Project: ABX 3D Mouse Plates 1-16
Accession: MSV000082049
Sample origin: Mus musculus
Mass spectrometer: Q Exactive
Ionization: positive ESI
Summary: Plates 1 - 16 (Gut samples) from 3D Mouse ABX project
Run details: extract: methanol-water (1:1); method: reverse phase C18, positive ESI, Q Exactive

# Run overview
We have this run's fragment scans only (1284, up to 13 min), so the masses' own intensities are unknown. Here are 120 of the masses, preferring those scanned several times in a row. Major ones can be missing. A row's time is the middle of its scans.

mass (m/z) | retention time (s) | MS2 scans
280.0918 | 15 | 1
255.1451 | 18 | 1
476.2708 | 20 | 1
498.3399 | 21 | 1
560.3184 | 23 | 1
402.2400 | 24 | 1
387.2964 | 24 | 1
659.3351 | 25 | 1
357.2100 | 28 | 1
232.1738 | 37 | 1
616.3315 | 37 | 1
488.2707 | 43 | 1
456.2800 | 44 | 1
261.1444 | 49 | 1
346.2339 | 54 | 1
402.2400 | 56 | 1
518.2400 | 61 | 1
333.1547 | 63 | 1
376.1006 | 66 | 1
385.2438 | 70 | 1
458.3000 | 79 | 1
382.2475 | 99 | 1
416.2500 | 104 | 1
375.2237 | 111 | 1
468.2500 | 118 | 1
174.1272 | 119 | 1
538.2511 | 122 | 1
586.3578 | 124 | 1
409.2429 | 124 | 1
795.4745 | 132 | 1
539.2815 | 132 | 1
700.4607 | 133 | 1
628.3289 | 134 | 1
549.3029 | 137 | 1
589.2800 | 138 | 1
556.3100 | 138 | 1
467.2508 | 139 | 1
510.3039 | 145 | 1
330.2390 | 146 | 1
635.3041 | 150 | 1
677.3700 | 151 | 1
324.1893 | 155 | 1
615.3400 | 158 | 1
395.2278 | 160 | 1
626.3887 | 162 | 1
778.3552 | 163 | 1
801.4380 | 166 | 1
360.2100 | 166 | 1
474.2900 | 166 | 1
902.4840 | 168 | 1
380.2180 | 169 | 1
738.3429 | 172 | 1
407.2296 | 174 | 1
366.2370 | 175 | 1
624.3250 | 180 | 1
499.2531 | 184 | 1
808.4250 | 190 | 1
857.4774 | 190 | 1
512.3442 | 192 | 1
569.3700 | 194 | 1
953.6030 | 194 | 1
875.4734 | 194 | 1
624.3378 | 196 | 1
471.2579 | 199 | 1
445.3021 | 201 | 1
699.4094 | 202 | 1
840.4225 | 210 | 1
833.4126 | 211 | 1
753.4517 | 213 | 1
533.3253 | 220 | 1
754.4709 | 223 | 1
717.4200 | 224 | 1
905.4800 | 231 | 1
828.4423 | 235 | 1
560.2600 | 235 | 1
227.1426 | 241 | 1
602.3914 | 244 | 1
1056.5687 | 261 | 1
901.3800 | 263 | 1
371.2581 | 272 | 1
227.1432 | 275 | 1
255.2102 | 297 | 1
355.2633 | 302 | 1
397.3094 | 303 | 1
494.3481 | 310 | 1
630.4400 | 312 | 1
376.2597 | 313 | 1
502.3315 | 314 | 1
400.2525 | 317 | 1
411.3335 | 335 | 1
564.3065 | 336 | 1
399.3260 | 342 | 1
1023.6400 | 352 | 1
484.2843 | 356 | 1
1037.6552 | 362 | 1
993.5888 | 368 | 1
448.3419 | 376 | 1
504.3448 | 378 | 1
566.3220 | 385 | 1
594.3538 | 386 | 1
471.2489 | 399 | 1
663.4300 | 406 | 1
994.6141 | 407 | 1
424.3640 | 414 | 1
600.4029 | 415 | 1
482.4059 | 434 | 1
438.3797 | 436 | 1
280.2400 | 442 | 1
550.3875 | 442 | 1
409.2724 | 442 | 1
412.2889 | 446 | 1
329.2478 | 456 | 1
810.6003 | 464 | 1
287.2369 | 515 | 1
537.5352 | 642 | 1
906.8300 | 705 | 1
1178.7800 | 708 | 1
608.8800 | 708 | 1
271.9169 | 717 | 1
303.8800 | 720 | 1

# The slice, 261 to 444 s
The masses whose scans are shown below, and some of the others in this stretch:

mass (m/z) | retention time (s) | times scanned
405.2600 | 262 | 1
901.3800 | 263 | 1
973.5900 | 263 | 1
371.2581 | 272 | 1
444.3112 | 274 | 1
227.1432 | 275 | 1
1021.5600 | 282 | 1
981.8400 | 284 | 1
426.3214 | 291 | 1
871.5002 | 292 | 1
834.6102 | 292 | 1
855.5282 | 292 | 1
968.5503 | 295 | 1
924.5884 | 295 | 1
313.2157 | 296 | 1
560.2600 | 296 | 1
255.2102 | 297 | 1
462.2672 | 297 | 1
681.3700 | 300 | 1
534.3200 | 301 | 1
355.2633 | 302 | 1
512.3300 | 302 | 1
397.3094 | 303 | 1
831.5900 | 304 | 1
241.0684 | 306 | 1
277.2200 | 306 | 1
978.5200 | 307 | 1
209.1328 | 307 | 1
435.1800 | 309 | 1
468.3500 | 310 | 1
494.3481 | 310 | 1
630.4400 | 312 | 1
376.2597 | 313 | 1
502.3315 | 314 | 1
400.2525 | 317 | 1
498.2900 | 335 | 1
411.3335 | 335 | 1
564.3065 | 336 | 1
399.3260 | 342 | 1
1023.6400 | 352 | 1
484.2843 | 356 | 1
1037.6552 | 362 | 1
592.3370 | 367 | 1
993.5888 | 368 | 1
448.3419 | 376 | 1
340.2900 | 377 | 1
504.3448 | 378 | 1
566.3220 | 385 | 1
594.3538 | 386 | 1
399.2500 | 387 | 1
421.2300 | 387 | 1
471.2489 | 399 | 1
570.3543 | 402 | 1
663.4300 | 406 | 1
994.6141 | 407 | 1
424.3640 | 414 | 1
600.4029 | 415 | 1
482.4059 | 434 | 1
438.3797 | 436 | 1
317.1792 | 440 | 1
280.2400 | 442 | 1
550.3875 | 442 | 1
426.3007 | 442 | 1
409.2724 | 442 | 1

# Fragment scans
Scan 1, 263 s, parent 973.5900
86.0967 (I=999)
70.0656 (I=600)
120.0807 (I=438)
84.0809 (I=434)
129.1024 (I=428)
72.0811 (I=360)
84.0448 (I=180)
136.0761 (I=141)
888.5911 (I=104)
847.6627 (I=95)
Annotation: Small ions: 136.0761 C8H10NO+, 120.0807 C8H10N+, 86.0967 C5H12N+, 84.0809 C5H10N+, 84.0448 C4H6NO+, 72.0811 C4H10N+, 70.0656 C4H8N+.

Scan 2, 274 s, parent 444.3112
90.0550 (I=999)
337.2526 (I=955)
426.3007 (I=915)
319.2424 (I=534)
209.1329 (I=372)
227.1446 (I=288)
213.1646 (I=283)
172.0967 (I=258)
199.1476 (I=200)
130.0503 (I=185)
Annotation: Ala-CA, C27H45NO6, [M+H-2H2O]+, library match (level 2). SMILES CC(NC(=O)CCC(C)C1CCC2C3C(O)CC4CC(O)CCC4(C)C3CC(O)C12C)C(=O)O The spectrum does not separate it from Ala-aMCA (CC(NC(=O)CCC(C)C1CCC2C3C(O)C(O)C4CC(O)CCC4(C)C3CCC12C)C(=O)O).
Fragment ions: 426.3007 C27H40NO3+ (loss of H2O); 337.2526 C24H33O+; 319.2424 C24H31+; 213.1646 C16H21+; 209.1329 C16H17+; 199.1476 C15H19+; 172.0967 C8H14NO3+; 90.0550 C3H8NO2+

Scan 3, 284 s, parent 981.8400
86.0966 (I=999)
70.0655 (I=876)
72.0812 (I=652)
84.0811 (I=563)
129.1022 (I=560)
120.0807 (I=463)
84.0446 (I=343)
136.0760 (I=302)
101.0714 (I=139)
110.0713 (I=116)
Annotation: Small ions: 136.0760 C8H10NO+, 120.0807 C8H10N+, 110.0713 C5H8N3+, 101.0714 C4H9N2O+, 86.0966 C5H12N+, 84.0811 C5H10N+, 84.0446 C4H6NO+, 72.0812 C4H10N+, 70.0655 C4H8N+.

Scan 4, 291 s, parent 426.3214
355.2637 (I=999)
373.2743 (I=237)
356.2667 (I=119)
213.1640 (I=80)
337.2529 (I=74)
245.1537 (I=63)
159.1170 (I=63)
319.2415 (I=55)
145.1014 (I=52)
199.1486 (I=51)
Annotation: C24H40O5, seen as [M+NH4]+. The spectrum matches cholic acid, CC(CCC(=O)O)C1CCC2C3C(O)CC4CC(O)CCC4(C)C3CC(O)C12C (MSI level 2).
Fragment ions: 373.2743 C24H37O3+ (loss of 2 H2O + NH3); 355.2637 C24H35O2+; 337.2529 C24H33O+; 213.1640 C16H21+; 199.1486 C15H19+; 159.1170 C12H15+; 145.1014 C11H13+

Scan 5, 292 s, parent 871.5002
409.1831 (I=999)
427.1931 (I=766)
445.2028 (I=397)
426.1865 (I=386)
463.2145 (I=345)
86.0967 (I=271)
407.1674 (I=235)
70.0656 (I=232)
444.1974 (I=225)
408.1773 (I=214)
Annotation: Small ions: 86.0967 C5H12N+, 70.0656 C4H8N+.

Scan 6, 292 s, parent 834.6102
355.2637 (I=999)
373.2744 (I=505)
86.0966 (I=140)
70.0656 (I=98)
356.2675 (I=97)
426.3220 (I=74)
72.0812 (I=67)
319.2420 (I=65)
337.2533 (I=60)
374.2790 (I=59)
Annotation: Comes out with scan 4, and the two masses fit one molecule, C24H40O5, as [M+NH4]+ there and [2M+NH4]+ here. That would make the ion C48H84NO10+.
Fragment ions: 426.3220 C24H44NO5+; 373.2744 C24H37O3+; 355.2637 C24H35O2+; 337.2533 C24H33O+; 319.2420 C24H31+; 86.0966 C5H12N+; 72.0812 C4H10N+; 70.0656 C4H8N+

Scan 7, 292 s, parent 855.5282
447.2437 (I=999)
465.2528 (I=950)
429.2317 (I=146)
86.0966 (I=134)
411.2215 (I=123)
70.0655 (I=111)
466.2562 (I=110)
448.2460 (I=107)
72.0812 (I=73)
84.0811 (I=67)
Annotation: Small ions: 86.0966 C5H12N+, 84.0811 C5H10N+, 72.0812 C4H10N+, 70.0655 C4H8N+.

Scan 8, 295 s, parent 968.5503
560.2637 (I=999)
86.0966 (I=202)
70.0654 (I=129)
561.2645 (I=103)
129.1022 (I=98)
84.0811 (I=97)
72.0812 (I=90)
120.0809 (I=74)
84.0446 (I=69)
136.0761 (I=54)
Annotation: Small ions: 136.0761 C8H10NO+, 120.0809 C8H10N+, 86.0966 C5H12N+, 84.0811 C5H10N+, 84.0446 C4H6NO+, 72.0812 C4H10N+, 70.0654 C4H8N+.

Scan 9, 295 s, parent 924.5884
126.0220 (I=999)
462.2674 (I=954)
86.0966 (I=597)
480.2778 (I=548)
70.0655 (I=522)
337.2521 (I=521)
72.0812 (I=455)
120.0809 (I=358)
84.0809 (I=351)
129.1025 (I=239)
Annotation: Small ions: 120.0809 C8H10N+, 86.0966 C5H12N+, 84.0809 C5H10N+, 72.0812 C4H10N+, 70.0655 C4H8N+.

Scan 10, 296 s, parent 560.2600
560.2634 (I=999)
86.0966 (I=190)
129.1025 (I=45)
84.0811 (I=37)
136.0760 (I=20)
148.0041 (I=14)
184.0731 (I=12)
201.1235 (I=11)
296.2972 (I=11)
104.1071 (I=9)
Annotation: Small ions: 136.0760 C8H10NO+, 86.0966 C5H12N+, 84.0811 C5H10N+.

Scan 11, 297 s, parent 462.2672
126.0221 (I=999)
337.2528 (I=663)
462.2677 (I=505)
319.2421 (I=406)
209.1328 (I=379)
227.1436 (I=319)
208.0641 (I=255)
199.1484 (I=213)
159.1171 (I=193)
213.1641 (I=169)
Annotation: Best ion formula, uncertain: C26H40NO4S+. (p = 0.64).
Fragment ions: 462.2677 C26H40NO4S+ (precursor); 337.2528 C24H33O+; 319.2421 C24H31+; 227.1436 C16H19O+; 213.1641 C16H21+; 209.1328 C16H17+; 208.0641 C7H14NO4S+; 199.1484 C15H19+; 159.1171 C12H15+; 126.0221 C2H8NO3S+

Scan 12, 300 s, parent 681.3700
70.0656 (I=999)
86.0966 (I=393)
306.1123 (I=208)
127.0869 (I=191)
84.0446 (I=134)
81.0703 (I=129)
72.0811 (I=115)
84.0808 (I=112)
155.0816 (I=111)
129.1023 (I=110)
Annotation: Small ions: 155.0816 C7H11N2O2+, 127.0869 C6H11N2O+, 86.0966 C5H12N+, 84.0808 C5H10N+, 84.0446 C4H6NO+, 81.0703 C6H9+, 72.0811 C4H10N+, 70.0656 C4H8N+.

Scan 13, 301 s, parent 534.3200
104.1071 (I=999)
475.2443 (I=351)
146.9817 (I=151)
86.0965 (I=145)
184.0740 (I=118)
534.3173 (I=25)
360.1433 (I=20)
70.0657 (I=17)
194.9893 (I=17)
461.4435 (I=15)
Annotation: A weak lead: LPC 16:0;O, C24H50NO8P, [M+Na]+. (p = 0.97).
Fragment ions: 534.3173 C24H50NNaO8P+ (precursor); 475.2443 C21H41NaO8P+ (loss of C3H9N); 146.9817 C2H5NaO4P+; 104.1071 C5H14NO+; 86.0965 C5H12N+

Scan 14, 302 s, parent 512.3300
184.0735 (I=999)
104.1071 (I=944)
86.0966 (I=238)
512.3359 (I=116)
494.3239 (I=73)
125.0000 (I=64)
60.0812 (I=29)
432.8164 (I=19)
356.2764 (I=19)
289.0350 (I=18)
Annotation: Small ions: 104.1071 C5H14NO+, 86.0966 C5H12N+.

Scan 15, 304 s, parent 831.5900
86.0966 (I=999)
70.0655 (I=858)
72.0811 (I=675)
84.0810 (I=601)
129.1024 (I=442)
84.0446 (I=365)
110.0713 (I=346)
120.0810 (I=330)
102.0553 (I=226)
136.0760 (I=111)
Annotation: Small ions: 136.0760 C8H10NO+, 120.0810 C8H10N+, 110.0713 C5H8N3+, 102.0553 C4H8NO2+, 86.0966 C5H12N+, 84.0810 C5H10N+, 84.0446 C4H6NO+, 72.0811 C4H10N+, 70.0655 C4H8N+.

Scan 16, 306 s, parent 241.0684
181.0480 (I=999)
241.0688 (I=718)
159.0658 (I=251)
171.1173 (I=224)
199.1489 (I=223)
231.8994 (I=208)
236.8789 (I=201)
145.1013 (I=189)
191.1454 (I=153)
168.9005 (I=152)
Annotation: Tentatively triacetin, CC(=O)OCC(COC(C)=O)OC(C)=O (C9H14O6, [M+Na]+).

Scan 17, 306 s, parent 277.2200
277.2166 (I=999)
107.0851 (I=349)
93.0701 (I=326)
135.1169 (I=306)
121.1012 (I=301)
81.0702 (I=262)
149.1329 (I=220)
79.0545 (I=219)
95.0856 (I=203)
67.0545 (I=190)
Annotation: Small ions: 67.0545 C5H7+. Tentative formulas, best first: C15H33O2S+, score 0.19.

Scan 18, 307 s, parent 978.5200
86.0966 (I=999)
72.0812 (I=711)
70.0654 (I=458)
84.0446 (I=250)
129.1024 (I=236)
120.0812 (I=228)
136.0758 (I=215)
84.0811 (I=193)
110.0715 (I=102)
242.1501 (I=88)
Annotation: Small ions: 136.0758 C8H10NO+, 120.0812 C8H10N+, 110.0715 C5H8N3+, 86.0966 C5H12N+, 84.0811 C5H10N+, 84.0446 C4H6NO+, 72.0812 C4H10N+, 70.0654 C4H8N+.

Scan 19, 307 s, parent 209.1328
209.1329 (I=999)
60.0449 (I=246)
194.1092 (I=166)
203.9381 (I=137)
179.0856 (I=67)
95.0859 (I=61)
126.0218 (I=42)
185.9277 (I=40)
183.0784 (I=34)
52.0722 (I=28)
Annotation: Best ion formula, uncertain: C16H17+. A better scan would help confirm this.

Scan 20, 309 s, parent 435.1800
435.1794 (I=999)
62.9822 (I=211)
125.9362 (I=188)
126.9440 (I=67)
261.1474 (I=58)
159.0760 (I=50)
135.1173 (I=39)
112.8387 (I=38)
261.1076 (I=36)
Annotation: Small ions: 159.0760 C6H11N2O3+, 135.1173 C10H15+.

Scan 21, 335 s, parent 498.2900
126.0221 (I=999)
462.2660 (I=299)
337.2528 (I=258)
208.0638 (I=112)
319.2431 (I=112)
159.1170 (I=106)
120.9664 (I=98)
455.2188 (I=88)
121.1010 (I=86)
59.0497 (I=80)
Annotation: Ion formula C26H44NO6S+; adduct and structure open. (p = 0.98). Likely class: Steroids and steroid derivatives.
Fragment ions: 462.2660 C26H40NO4S+ (loss of 2 H2O); 337.2528 C24H33O+; 319.2431 C24H31+; 208.0638 C7H14NO4S+; 159.1170 C12H15+; 126.0221 C2H8NO3S+; 121.1010 C9H13+; 59.0497 C3H7O+

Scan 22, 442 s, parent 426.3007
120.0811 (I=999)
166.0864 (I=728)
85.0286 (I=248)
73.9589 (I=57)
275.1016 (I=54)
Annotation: Probably FA 18:3 amide of phenylalanine, C27H39NO3, as [M+H]+. (p = 0.82).
Fragment ions: 166.0864 C9H12NO2+; 120.0811 C8H10N+; 85.0286 C4H5O2+

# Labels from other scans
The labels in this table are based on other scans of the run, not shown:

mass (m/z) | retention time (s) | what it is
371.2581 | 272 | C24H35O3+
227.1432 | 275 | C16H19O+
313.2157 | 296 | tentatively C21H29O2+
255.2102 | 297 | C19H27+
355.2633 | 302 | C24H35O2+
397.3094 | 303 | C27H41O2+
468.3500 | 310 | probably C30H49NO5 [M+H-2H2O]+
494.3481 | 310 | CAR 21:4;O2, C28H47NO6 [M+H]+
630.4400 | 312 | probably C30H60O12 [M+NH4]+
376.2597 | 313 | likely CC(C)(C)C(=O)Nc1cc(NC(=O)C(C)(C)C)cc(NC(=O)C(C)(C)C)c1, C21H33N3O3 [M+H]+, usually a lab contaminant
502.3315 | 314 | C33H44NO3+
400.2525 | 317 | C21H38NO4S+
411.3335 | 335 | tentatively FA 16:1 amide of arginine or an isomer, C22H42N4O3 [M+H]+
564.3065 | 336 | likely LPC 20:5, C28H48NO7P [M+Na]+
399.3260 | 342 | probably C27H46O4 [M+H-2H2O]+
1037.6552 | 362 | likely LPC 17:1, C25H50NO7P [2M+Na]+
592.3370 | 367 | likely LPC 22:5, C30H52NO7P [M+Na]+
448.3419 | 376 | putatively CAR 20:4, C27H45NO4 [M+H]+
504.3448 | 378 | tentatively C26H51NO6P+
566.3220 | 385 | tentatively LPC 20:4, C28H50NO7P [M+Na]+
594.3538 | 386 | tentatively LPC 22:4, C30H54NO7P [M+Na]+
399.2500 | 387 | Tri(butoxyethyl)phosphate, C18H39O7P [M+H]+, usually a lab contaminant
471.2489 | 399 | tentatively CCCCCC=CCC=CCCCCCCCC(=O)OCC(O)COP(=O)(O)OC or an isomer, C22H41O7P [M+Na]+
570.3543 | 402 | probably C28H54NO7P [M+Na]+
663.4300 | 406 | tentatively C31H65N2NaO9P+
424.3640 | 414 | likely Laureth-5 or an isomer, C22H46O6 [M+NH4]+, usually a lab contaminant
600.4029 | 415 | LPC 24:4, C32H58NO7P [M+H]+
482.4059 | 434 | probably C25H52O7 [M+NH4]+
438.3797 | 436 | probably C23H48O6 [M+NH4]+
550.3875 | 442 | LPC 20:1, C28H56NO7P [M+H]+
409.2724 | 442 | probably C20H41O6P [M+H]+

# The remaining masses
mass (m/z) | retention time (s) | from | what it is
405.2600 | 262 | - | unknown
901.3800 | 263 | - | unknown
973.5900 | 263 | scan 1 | unknown
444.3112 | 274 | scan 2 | putatively Ala-CA or an isomer, C27H45NO6 [M+H-2H2O]+
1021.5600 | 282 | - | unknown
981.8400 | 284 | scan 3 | unknown
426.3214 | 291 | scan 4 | putatively cholic acid, C24H40O5 [M+NH4]+
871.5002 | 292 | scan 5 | unknown
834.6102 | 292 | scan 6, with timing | probably [2M+NH4]+ of the molecule that gives 426.3214 (putatively cholic acid)
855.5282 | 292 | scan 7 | unknown
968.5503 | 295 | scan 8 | unknown
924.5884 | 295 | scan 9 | unknown
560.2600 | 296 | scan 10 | unknown
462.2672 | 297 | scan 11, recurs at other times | tentatively C26H40NO4S+ (perhaps background, or a peak's tail)
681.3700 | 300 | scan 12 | unknown
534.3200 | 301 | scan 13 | tentatively LPC 16:0;O, C24H50NO8P [M+Na]+
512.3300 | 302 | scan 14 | unknown
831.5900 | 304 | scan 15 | unknown
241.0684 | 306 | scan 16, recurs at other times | tentatively triacetin, C9H14O6 [M+Na]+ (perhaps background, or a peak's tail)
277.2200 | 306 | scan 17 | unknown
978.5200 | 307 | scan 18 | unknown
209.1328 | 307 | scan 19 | tentatively C16H17+
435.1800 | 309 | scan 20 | unknown
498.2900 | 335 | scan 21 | C26H44NO6S+
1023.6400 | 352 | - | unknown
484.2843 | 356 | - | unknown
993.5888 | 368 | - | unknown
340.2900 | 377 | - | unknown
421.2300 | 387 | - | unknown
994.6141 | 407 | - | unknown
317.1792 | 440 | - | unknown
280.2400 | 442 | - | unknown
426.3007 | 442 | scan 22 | likely FA 18:3 amide of phenylalanine, C27H39NO3 [M+H]+

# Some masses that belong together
- At 291 s, 2 masses probably come from one molecule, putatively cholic acid (C24H40O5): 426.3214 [M+NH4]+ and 834.6102 [2M+NH4]+.